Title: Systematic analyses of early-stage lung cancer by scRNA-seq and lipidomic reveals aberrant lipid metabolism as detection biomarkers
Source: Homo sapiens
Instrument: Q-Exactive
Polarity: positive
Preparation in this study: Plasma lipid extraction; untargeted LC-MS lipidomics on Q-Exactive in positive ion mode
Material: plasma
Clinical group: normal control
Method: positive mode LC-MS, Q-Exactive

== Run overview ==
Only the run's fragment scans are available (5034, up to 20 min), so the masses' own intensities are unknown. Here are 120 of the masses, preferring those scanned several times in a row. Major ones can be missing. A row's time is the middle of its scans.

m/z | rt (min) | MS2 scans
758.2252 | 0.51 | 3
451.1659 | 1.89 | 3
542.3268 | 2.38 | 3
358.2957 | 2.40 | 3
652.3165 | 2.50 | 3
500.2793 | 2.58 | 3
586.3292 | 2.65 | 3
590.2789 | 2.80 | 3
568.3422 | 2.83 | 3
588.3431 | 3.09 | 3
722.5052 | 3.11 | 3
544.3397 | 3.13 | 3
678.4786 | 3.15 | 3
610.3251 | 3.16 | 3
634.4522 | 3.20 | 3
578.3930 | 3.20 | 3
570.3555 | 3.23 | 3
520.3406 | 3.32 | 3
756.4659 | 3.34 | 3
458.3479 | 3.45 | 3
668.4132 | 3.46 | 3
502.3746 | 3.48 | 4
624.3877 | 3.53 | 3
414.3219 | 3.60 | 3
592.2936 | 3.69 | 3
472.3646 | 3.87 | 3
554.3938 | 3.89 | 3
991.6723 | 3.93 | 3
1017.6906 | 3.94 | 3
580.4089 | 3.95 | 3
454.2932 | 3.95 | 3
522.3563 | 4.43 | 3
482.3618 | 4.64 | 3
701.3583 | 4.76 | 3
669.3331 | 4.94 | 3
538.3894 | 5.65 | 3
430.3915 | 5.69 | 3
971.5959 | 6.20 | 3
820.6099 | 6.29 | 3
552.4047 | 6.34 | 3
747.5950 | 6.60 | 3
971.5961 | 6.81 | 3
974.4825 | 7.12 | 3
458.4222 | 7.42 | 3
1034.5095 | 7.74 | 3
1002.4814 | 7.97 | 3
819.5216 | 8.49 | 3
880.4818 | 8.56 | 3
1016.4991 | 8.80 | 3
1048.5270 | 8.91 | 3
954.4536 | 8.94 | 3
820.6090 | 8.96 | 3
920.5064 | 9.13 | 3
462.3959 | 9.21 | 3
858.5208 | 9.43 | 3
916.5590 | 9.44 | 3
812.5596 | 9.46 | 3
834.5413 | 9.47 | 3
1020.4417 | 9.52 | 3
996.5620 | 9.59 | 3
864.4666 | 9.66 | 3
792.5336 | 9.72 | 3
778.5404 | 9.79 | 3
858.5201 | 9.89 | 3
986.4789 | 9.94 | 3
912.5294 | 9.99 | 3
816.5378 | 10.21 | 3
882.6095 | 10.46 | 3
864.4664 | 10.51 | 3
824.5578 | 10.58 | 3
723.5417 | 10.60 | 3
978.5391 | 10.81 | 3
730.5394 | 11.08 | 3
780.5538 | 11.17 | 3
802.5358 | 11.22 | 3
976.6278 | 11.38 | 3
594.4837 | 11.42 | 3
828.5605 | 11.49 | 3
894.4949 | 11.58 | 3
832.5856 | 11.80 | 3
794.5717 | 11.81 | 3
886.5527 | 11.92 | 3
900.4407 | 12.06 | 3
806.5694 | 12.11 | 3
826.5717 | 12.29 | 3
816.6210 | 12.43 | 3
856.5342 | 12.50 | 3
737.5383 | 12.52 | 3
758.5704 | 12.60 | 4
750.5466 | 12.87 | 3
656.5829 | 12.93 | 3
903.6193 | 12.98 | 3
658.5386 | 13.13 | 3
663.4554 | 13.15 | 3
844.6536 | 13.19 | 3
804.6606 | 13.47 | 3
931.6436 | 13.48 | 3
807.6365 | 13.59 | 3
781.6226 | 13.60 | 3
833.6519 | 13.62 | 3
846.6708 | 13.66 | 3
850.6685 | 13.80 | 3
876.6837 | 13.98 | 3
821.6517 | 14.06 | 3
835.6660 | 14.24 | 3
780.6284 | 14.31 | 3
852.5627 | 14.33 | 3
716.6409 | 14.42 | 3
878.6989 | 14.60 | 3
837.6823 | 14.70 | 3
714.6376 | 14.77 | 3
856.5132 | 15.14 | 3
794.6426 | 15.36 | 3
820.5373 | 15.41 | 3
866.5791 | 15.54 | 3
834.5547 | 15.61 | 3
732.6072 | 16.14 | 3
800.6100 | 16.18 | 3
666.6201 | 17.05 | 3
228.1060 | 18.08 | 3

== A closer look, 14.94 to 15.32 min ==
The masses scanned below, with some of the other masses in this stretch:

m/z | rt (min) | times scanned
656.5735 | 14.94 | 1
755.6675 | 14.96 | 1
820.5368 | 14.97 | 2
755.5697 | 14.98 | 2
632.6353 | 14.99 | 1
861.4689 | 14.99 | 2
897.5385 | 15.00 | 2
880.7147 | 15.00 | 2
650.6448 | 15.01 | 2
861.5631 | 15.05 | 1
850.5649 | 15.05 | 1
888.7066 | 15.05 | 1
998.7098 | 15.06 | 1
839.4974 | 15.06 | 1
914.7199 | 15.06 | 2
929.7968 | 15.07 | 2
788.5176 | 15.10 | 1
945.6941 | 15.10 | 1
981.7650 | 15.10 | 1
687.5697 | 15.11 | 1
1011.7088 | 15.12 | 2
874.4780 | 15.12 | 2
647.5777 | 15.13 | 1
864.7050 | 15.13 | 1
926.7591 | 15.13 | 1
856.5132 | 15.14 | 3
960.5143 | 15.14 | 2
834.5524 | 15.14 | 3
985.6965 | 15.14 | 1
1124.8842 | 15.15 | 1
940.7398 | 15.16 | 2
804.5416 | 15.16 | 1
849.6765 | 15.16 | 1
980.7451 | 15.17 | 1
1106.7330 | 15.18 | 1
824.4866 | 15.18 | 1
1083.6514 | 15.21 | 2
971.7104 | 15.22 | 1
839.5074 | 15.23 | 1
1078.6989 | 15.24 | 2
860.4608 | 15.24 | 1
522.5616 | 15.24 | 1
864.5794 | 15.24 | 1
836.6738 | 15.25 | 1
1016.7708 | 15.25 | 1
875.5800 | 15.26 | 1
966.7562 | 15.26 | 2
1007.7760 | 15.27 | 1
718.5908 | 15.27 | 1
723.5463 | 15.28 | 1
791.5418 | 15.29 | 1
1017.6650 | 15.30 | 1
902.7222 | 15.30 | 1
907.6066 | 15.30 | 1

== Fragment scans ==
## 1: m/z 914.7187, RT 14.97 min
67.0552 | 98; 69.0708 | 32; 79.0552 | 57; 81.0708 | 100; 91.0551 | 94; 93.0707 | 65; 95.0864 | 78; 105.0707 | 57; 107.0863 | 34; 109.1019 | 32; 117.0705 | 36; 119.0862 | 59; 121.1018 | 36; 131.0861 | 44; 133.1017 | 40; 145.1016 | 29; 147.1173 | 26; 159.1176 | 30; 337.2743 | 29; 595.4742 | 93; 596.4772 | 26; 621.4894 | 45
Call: The ion is C59H96NO6+. Estimated probability 1.00. Likely class: Glycerolipids.
Assigned peaks: m/z 67.0552 C5H7+; m/z 69.0708 C5H9+; m/z 79.0552 C6H7+; m/z 81.0708 C6H9+; m/z 91.0551 C7H7+; m/z 93.0707 C7H9+; m/z 95.0864 C7H11+; m/z 105.0707 C8H9+; m/z 107.0863 C8H11+; m/z 109.1019 C8H13+; m/z 117.0705 C9H9+; m/z 119.0862 C9H11+; m/z 121.1018 C9H13+; m/z 131.0861 C10H11+; m/z 133.1017 C10H13+; m/z 145.1016 C11H13+; m/z 147.1173 C11H15+; m/z 159.1176 C12H15+; m/z 337.2743 C21H37O3+; m/z 595.4742 C39H63O4+; m/z 621.4894 C41H65O4+

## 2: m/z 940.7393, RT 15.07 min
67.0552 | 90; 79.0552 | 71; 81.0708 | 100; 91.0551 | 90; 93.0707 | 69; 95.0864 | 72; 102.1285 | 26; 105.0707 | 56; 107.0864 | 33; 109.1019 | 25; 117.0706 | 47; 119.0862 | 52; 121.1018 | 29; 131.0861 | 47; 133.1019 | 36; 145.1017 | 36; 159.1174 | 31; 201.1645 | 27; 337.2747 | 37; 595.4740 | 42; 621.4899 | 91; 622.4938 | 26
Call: The ion is C61H98NO6+. Estimated probability 1.00. Likely class: Glycerolipids.
Assigned peaks: m/z 67.0552 C5H7+; m/z 79.0552 C6H7+; m/z 81.0708 C6H9+; m/z 91.0551 C7H7+; m/z 93.0707 C7H9+; m/z 95.0864 C7H11+; m/z 105.0707 C8H9+; m/z 107.0864 C8H11+; m/z 109.1019 C8H13+; m/z 117.0706 C9H9+; m/z 119.0862 C9H11+; m/z 121.1018 C9H13+; m/z 131.0861 C10H11+; m/z 133.1019 C10H13+; m/z 145.1017 C11H13+; m/z 159.1174 C12H15+; m/z 201.1645 C15H21+; m/z 337.2747 C21H37O3+; m/z 595.4740 C39H63O4+; m/z 621.4899 C41H65O4+

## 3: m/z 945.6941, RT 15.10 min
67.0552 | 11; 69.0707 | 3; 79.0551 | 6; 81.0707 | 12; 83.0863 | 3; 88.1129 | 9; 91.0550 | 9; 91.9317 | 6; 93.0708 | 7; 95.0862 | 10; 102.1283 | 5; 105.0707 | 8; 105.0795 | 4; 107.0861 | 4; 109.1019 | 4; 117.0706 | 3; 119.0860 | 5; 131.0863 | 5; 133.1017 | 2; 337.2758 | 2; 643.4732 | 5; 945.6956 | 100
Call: Tentative composition C61H94NaO6+.
Assigned peaks: m/z 67.0552 C5H7+; m/z 69.0707 C5H9+; m/z 79.0551 C6H7+; m/z 81.0707 C6H9+; m/z 83.0863 C6H11+; m/z 91.0550 C7H7+; m/z 93.0708 C7H9+; m/z 95.0862 C7H11+; m/z 105.0707 C8H9+; m/z 107.0861 C8H11+; m/z 109.1019 C8H13+; m/z 117.0706 C9H9+; m/z 119.0860 C9H11+; m/z 131.0863 C10H11+; m/z 133.1017 C10H13+; m/z 945.6956 precursor

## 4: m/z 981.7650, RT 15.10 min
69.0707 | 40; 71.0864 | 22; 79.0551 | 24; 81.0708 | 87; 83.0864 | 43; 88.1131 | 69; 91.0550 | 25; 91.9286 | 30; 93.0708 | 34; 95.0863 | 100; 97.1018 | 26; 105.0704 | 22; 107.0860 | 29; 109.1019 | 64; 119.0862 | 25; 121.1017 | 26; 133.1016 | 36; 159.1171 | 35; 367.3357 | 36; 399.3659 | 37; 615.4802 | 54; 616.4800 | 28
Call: The ion is C63H101N2O6+. Another ion of the same compound would help confirm this. Estimated probability 0.91.
Assigned peaks: m/z 69.0707 C5H9+; m/z 71.0864 C5H11+; m/z 79.0551 C6H7+; m/z 81.0708 C6H9+; m/z 83.0864 C6H11+; m/z 88.1131 C5H14N+; m/z 91.0550 C7H7+; m/z 93.0708 C7H9+; m/z 95.0863 C7H11+; m/z 97.1018 C7H13+; m/z 105.0704 C8H9+; m/z 107.0860 C8H11+; m/z 109.1019 C8H13+; m/z 119.0862 C9H11+; m/z 121.1017 C9H13+; m/z 133.1016 C10H13+; m/z 159.1171 C12H15+; m/z 399.3659 C28H47O+

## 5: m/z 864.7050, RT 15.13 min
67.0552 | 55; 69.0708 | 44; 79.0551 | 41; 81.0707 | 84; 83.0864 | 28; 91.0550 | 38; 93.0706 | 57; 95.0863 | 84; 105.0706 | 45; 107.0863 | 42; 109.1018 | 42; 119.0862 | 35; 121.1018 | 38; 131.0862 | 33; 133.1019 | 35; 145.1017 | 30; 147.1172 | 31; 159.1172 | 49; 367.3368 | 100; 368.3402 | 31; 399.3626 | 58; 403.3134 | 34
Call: Tentative composition C55H94NO6+. Estimated probability 0.57.
Assigned peaks: m/z 67.0552 C5H7+; m/z 69.0708 C5H9+; m/z 79.0551 C6H7+; m/z 81.0707 C6H9+; m/z 83.0864 C6H11+; m/z 91.0550 C7H7+; m/z 93.0706 C7H9+; m/z 95.0863 C7H11+; m/z 105.0706 C8H9+; m/z 107.0863 C8H11+; m/z 109.1018 C8H13+; m/z 119.0862 C9H11+; m/z 121.1018 C9H13+; m/z 131.0862 C10H11+; m/z 133.1019 C10H13+; m/z 145.1017 C11H13+; m/z 147.1172 C11H15+; m/z 159.1172 C12H15+; m/z 367.3368 C27H43+; m/z 399.3626 C28H47O+

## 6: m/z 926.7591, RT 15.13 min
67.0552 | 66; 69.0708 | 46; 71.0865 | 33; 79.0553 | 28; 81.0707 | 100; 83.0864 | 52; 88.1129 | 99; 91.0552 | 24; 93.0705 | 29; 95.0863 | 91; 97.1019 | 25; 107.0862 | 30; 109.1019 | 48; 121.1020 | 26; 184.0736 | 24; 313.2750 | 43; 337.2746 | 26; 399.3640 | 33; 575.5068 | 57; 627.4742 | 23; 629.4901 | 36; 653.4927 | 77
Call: Tentative composition C61H100NO5+. Another ion of the same compound would help confirm this. Estimated probability 0.54.
Assigned peaks: m/z 67.0552 C5H7+; m/z 69.0708 C5H9+; m/z 71.0865 C5H11+; m/z 79.0553 C6H7+; m/z 81.0707 C6H9+; m/z 83.0864 C6H11+; m/z 88.1129 C5H14N+; m/z 91.0552 C7H7+; m/z 93.0705 C7H9+; m/z 95.0863 C7H11+; m/z 97.1019 C7H13+; m/z 107.0862 C8H11+; m/z 109.1019 C8H13+; m/z 121.1020 C9H13+; m/z 313.2750 C19H37O3+; m/z 337.2746 C21H37O3+; m/z 399.3640 C28H47O+; m/z 575.5068 C37H67O4+; m/z 653.4927 C45H65O3+

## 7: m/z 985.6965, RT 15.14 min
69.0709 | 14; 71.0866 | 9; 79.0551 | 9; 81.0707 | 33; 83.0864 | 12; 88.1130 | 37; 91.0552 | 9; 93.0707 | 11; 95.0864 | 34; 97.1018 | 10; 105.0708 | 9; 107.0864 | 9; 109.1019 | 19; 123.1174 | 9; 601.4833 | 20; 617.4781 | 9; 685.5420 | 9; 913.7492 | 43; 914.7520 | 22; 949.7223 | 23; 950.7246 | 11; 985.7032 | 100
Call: Neutral losses: HCl to 949.7223. Low-mass fragments fit 123.1174 C9H15+, 109.1019 C8H13+, 107.0864 C8H11+, 105.0708 C8H9+, 97.1018 C7H13+, 95.0864 C7H11+, 93.0707 C7H9+, 91.0552 C7H7+, 88.1130 C5H14N+, 83.0864 C6H11+, 81.0707 C6H9+, 79.0551 C6H7+, 71.0866 C5H11+, 69.0709 C5H9+. Often a marker: 91.0552 (benzyl or tropylium); isomers are possible.

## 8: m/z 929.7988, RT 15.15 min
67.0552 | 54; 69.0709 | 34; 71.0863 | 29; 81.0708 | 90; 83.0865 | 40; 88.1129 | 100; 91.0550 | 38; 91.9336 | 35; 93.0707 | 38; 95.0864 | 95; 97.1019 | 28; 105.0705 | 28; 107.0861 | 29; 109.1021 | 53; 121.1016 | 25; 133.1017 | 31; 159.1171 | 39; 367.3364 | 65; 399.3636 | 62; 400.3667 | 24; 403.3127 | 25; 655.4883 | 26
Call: Low-mass fragments fit 121.1016 C9H13+, 109.1021 C8H13+, 107.0861 C8H11+, 105.0705 C8H9+, 97.1019 C7H13+, 95.0864 C7H11+, 93.0707 C7H9+, 91.0550 C7H7+, 88.1129 C5H14N+, 83.0865 C6H11+, 81.0708 C6H9+, 71.0863 C5H11+, 69.0709 C5H9+, 67.0552 C5H7+. Often a marker: 91.0550 (benzyl or tropylium); isomers are possible.

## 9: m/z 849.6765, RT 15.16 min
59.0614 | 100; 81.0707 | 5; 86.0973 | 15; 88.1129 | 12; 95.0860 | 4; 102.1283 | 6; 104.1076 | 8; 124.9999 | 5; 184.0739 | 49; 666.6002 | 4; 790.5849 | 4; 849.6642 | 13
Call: Low-mass fragments fit 104.1076 C5H14NO+, 102.1283 C6H16N+, 88.1129 C5H14N+, 86.0973 C5H12N+, 59.0614 C2H7N2+.

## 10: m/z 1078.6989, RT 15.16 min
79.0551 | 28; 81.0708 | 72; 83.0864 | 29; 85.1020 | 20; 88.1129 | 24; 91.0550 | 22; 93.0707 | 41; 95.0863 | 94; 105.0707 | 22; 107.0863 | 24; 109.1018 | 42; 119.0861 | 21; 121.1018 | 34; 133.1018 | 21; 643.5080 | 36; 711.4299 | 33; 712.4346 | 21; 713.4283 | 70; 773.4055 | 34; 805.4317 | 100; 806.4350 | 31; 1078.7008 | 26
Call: Low-mass fragments fit 133.1018 C10H13+, 121.1018 C9H13+, 119.0861 C9H11+, 109.1018 C8H13+, 107.0863 C8H11+, 105.0707 C8H9+, 95.0863 C7H11+, 93.0707 C7H9+, 91.0550 C7H7+, 88.1129 C5H14N+, 85.1020 C6H13+, 83.0864 C6H11+, 81.0708 C6H9+, 79.0551 C6H7+. Often a marker: 91.0550 (benzyl or tropylium); isomers are possible.

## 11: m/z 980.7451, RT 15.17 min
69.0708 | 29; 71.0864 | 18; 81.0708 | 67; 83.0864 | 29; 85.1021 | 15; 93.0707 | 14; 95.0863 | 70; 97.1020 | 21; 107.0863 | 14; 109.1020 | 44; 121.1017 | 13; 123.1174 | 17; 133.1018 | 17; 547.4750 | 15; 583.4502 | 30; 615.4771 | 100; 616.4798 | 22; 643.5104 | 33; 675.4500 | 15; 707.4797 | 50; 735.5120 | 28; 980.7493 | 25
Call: Low-mass fragments fit 133.1018 C10H13+, 123.1174 C9H15+, 121.1017 C9H13+, 109.1020 C8H13+, 107.0863 C8H11+, 97.1020 C7H13+, 95.0863 C7H11+, 93.0707 C7H9+, 85.1021 C6H13+, 83.0864 C6H11+, 81.0708 C6H9+, 71.0864 C5H11+, 69.0708 C5H9+.

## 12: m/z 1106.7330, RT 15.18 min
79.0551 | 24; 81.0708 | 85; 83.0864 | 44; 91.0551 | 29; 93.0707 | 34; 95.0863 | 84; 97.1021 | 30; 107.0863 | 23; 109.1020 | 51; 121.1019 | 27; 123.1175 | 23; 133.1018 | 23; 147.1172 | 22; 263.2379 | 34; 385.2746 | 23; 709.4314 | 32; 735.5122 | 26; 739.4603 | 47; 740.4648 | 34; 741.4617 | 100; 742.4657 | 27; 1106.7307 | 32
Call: Low-mass fragments fit 133.1018 C10H13+, 123.1175 C9H15+, 121.1019 C9H13+, 109.1020 C8H13+, 107.0863 C8H11+, 97.1021 C7H13+, 95.0863 C7H11+, 93.0707 C7H9+, 91.0551 C7H7+, 83.0864 C6H11+, 81.0708 C6H9+, 79.0551 C6H7+. Often a marker: 91.0551 (benzyl or tropylium); isomers are possible.

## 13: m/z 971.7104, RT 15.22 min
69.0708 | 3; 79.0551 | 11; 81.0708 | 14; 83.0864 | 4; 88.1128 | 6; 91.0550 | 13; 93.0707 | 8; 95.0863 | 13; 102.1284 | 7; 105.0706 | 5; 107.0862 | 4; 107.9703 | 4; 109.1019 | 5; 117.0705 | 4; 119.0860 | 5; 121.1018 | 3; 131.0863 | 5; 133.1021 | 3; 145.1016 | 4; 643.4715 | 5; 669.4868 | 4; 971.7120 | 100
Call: Tentative composition C63H96NaO6+.
Assigned peaks: m/z 69.0708 C5H9+; m/z 79.0551 C6H7+; m/z 81.0708 C6H9+; m/z 83.0864 C6H11+; m/z 91.0550 C7H7+; m/z 93.0707 C7H9+; m/z 95.0863 C7H11+; m/z 105.0706 C8H9+; m/z 107.0862 C8H11+; m/z 109.1019 C8H13+; m/z 117.0705 C9H9+; m/z 119.0860 C9H11+; m/z 121.1018 C9H13+; m/z 131.0863 C10H11+; m/z 133.1021 C10H13+; m/z 145.1016 C11H13+; m/z 971.7120 precursor

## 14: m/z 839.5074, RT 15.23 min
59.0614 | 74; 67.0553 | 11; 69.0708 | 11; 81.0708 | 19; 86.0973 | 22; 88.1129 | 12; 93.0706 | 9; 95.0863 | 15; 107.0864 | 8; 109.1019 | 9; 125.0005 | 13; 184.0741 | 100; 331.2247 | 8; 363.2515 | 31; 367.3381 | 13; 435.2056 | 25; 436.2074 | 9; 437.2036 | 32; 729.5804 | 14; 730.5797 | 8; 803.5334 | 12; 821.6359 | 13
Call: Neutral losses: HCl to 803.5334. Low-mass fragments fit 109.1019 C8H13+, 107.0864 C8H11+, 95.0863 C7H11+, 93.0706 C7H9+, 88.1129 C5H14N+, 86.0973 C5H12N+, 81.0708 C6H9+, 69.0708 C5H9+, 67.0553 C5H7+, 59.0614 C2H7N2+.

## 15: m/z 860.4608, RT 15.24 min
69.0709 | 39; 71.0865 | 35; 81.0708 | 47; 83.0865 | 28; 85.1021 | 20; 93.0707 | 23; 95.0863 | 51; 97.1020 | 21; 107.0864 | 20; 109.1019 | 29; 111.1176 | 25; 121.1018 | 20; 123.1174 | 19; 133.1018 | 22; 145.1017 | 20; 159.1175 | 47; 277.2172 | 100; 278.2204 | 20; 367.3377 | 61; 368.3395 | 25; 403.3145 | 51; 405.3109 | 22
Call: Low-mass fragments fit 159.1175 C12H15+, 133.1018 C10H13+, 123.1174 C9H15+, 121.1018 C9H13+, 111.1176 C8H15+, 109.1019 C8H13+, 107.0864 C8H11+, 97.1020 C7H13+, 95.0863 C7H11+, 93.0707 C7H9+, 85.1021 C6H13+, 83.0865 C6H11+, 81.0708 C6H9+, 71.0865 C5H11+, 69.0709 C5H9+.

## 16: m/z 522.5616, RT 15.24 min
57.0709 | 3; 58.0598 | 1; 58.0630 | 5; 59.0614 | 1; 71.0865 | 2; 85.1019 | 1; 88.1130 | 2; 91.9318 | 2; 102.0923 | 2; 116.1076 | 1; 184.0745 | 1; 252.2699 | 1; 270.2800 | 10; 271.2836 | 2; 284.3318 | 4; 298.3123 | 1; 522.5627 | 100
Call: C35H72NO+; most likely C35H71NO as [M+H]+. No structure assigned. Estimated probability 0.78.
Assigned peaks: m/z 57.0709 C4H9+; m/z 71.0865 C5H11+; m/z 85.1019 C6H13+; m/z 88.1130 C5H14N+; m/z 102.0923 C5H12NO+; m/z 116.1076 C6H14NO+; m/z 252.2699 C17H34N+; m/z 270.2800 C17H36NO+; m/z 284.3318 C19H42N+; m/z 298.3123 C19H40NO+; m/z 522.5627 precursor
Ranked candidates for C35H71NO [M+H]+: 18% CCCCCCCCCCCCCCCCCCN(C)C(=O)CCCCCCCCCCCCCCC (in silico); 3% N-octadecylheptadecanamide, CCCCCCCCCCCCCCCCCCNC(=O)CCCCCCCCCCCCCCCC; 79% none of these

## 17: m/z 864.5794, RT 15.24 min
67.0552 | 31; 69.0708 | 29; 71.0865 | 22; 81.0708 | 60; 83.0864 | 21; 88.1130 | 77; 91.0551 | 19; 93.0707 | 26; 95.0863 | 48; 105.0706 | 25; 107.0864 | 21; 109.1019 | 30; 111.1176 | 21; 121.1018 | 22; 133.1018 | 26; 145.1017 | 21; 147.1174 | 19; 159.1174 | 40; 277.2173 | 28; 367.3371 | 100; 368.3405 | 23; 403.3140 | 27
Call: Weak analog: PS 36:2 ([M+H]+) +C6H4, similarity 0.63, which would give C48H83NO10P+. Low-mass fragments fit 133.1018 C10H13+, 121.1018 C9H13+, 111.1176 C8H15+, 109.1019 C8H13+, 107.0864 C8H11+, 105.0706 C8H9+, 95.0863 C7H11+, 93.0707 C7H9+, 91.0551 C7H7+, 88.1130 C5H14N+, 83.0864 C6H11+, 81.0708 C6H9+, 71.0865 C5H11+, 69.0708 C5H9+, 67.0552 C5H7+. Often a marker: 91.0551 (benzyl or tropylium); isomers are possible.

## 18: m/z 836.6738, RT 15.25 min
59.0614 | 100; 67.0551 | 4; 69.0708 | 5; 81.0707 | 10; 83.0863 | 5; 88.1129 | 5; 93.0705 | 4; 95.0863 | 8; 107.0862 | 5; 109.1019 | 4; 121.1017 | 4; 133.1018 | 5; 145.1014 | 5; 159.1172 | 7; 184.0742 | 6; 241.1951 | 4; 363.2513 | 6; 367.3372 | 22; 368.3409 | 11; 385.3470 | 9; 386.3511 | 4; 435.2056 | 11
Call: Tentative composition C51H91NNaO6+. Another ion of the same compound would help confirm this. Some main peaks are unassigned, so the spectrum may be mixed.

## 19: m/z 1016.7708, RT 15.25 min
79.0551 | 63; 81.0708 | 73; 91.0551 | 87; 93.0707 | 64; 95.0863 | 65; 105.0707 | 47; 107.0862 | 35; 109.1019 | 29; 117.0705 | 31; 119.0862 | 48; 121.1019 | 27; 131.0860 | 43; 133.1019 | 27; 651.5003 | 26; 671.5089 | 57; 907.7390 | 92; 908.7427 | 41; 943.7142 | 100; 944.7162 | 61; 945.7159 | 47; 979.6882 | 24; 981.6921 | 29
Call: Tentative composition C67H102NO6+. Estimated probability 0.85. Likely class: Glycerolipids.
Assigned peaks: m/z 79.0551 C6H7+; m/z 81.0708 C6H9+; m/z 91.0551 C7H7+; m/z 93.0707 C7H9+; m/z 95.0863 C7H11+; m/z 105.0707 C8H9+; m/z 107.0862 C8H11+; m/z 109.1019 C8H13+; m/z 117.0705 C9H9+; m/z 119.0862 C9H11+; m/z 121.1019 C9H13+; m/z 131.0860 C10H11+; m/z 133.1019 C10H13+; m/z 671.5089 C45H67O4+; m/z 907.7390 C65H95O2+ loss of C2H7NO4; m/z 944.7162 C63H94NO5+ loss of C4H8O; m/z 945.7159 C67H93O3+

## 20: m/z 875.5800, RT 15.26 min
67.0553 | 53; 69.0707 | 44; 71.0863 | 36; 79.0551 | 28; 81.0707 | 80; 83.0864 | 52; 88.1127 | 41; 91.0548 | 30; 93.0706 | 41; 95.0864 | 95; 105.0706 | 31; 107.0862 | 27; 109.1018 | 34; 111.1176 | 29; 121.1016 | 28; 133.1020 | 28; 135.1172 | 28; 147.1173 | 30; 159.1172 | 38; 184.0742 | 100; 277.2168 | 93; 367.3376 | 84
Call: Low-mass fragments fit 133.1020 C10H13+, 121.1016 C9H13+, 111.1176 C8H15+, 109.1018 C8H13+, 107.0862 C8H11+, 105.0706 C8H9+, 95.0864 C7H11+, 93.0706 C7H9+, 91.0548 C7H7+, 88.1127 C5H14N+, 83.0864 C6H11+, 81.0707 C6H9+, 79.0551 C6H7+, 71.0863 C5H11+, 69.0707 C5H9+, 67.0553 C5H7+. Often a marker: 91.0548 (benzyl or tropylium); isomers are possible.

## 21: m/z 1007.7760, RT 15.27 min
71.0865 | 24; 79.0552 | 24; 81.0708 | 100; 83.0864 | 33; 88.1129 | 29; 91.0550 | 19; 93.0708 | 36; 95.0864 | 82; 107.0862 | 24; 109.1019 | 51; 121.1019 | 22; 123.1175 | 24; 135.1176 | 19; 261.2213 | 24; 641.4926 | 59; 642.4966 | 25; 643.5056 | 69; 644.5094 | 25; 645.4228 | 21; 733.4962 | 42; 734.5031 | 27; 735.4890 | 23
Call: Tentative composition C65H103N2O6+. Another ion of the same compound would help confirm this. Estimated probability 0.54.
Assigned peaks: m/z 71.0865 C5H11+; m/z 79.0552 C6H7+; m/z 81.0708 C6H9+; m/z 83.0864 C6H11+; m/z 88.1129 C5H14N+; m/z 91.0550 C7H7+; m/z 93.0708 C7H9+; m/z 95.0864 C7H11+; m/z 107.0862 C8H11+; m/z 109.1019 C8H13+; m/z 121.1019 C9H13+; m/z 123.1175 C9H15+; m/z 135.1176 C10H15+; m/z 261.2213 C18H29O+; m/z 645.4228 C41H57O6+

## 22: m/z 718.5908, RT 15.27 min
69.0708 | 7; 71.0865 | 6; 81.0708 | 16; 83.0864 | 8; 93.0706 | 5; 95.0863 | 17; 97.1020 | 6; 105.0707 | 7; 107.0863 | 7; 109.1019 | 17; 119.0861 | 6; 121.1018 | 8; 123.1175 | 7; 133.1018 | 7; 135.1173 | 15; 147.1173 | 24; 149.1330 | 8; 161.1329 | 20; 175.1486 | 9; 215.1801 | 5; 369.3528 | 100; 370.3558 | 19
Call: Low-mass fragments fit 133.1018 C10H13+, 123.1175 C9H15+, 121.1018 C9H13+, 119.0861 C9H11+, 109.1019 C8H13+, 107.0863 C8H11+, 105.0707 C8H9+, 97.1020 C7H13+, 95.0863 C7H11+, 93.0706 C7H9+, 83.0864 C6H11+, 81.0708 C6H9+, 71.0865 C5H11+, 69.0708 C5H9+.

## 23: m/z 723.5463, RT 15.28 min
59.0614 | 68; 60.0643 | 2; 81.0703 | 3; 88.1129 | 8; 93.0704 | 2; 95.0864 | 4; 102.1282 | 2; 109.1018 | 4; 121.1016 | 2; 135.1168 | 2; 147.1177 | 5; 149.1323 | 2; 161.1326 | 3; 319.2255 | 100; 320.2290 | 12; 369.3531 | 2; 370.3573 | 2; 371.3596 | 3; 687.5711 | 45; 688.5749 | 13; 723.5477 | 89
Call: Neutral losses: HCl to 687.5711. Low-mass fragments fit 147.1177 C11H15+, 88.1129 C5H14N+, 59.0614 C2H7N2+.

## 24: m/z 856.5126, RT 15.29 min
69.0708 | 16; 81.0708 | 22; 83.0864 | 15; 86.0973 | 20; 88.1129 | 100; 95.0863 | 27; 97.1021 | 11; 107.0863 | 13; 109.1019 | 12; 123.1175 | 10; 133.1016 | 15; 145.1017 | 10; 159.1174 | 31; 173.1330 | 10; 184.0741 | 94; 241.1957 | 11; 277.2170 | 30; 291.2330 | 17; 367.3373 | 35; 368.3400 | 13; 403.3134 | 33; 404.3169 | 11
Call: Low-mass fragments fit 123.1175 C9H15+, 109.1019 C8H13+, 107.0863 C8H11+, 97.1021 C7H13+, 95.0863 C7H11+, 88.1129 C5H14N+, 86.0973 C5H12N+, 83.0864 C6H11+, 81.0708 C6H9+, 69.0708 C5H9+.

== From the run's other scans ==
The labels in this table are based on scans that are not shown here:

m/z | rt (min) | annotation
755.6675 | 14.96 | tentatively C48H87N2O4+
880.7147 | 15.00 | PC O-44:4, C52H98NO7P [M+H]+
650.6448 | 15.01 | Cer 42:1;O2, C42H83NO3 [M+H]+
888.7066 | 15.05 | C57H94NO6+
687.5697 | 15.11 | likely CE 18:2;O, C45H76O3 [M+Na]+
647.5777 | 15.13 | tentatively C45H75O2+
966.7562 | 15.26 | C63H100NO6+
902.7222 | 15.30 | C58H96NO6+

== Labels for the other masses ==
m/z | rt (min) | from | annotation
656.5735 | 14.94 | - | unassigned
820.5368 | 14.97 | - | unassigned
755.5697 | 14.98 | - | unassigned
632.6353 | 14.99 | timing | probably [M+H-H2O]+ of the molecule that gives 650.6448 (Cer 42:1;O2)
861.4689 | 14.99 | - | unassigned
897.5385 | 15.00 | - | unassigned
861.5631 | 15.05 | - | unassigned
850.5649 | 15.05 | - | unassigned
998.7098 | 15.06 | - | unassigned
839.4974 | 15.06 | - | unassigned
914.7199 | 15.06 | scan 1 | C59H96NO6+
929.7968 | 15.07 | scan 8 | unassigned
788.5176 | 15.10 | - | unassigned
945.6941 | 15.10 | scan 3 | tentatively C61H94NaO6+
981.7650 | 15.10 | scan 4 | probably C63H101N2O6+
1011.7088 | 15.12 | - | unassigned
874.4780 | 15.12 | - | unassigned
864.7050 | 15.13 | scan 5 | tentatively C55H94NO6+
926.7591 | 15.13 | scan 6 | tentatively C61H100NO5+
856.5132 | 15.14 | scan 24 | unassigned
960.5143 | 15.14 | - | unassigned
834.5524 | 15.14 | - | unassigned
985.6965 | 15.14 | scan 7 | unassigned
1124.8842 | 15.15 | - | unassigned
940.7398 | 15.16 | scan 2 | C61H98NO6+
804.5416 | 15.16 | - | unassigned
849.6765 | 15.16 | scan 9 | unassigned
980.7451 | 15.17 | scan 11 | unassigned
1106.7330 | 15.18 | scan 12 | unassigned
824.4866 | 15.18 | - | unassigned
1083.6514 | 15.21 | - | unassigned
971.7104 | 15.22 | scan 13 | tentatively C63H96NaO6+
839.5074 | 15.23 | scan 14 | unassigned
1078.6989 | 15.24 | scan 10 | unassigned
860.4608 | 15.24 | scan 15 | unassigned
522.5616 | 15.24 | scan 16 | probably C35H71NO [M+H]+
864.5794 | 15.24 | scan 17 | unassigned
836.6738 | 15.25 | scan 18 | tentatively C51H91NNaO6+ (the spectrum may be mixed)
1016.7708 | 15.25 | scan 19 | tentatively C67H102NO6+
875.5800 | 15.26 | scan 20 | unassigned
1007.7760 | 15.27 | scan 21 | tentatively C65H103N2O6+
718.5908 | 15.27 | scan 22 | unassigned
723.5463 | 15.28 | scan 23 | unassigned
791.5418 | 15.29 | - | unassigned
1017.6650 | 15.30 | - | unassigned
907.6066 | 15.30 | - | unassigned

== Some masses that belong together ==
- At 15.01 min, 2 masses probably come from one molecule, Cer 42:1;O2 (C42H83NO3): 650.6448 [M+H]+ and 632.6353 [M+H-H2O]+.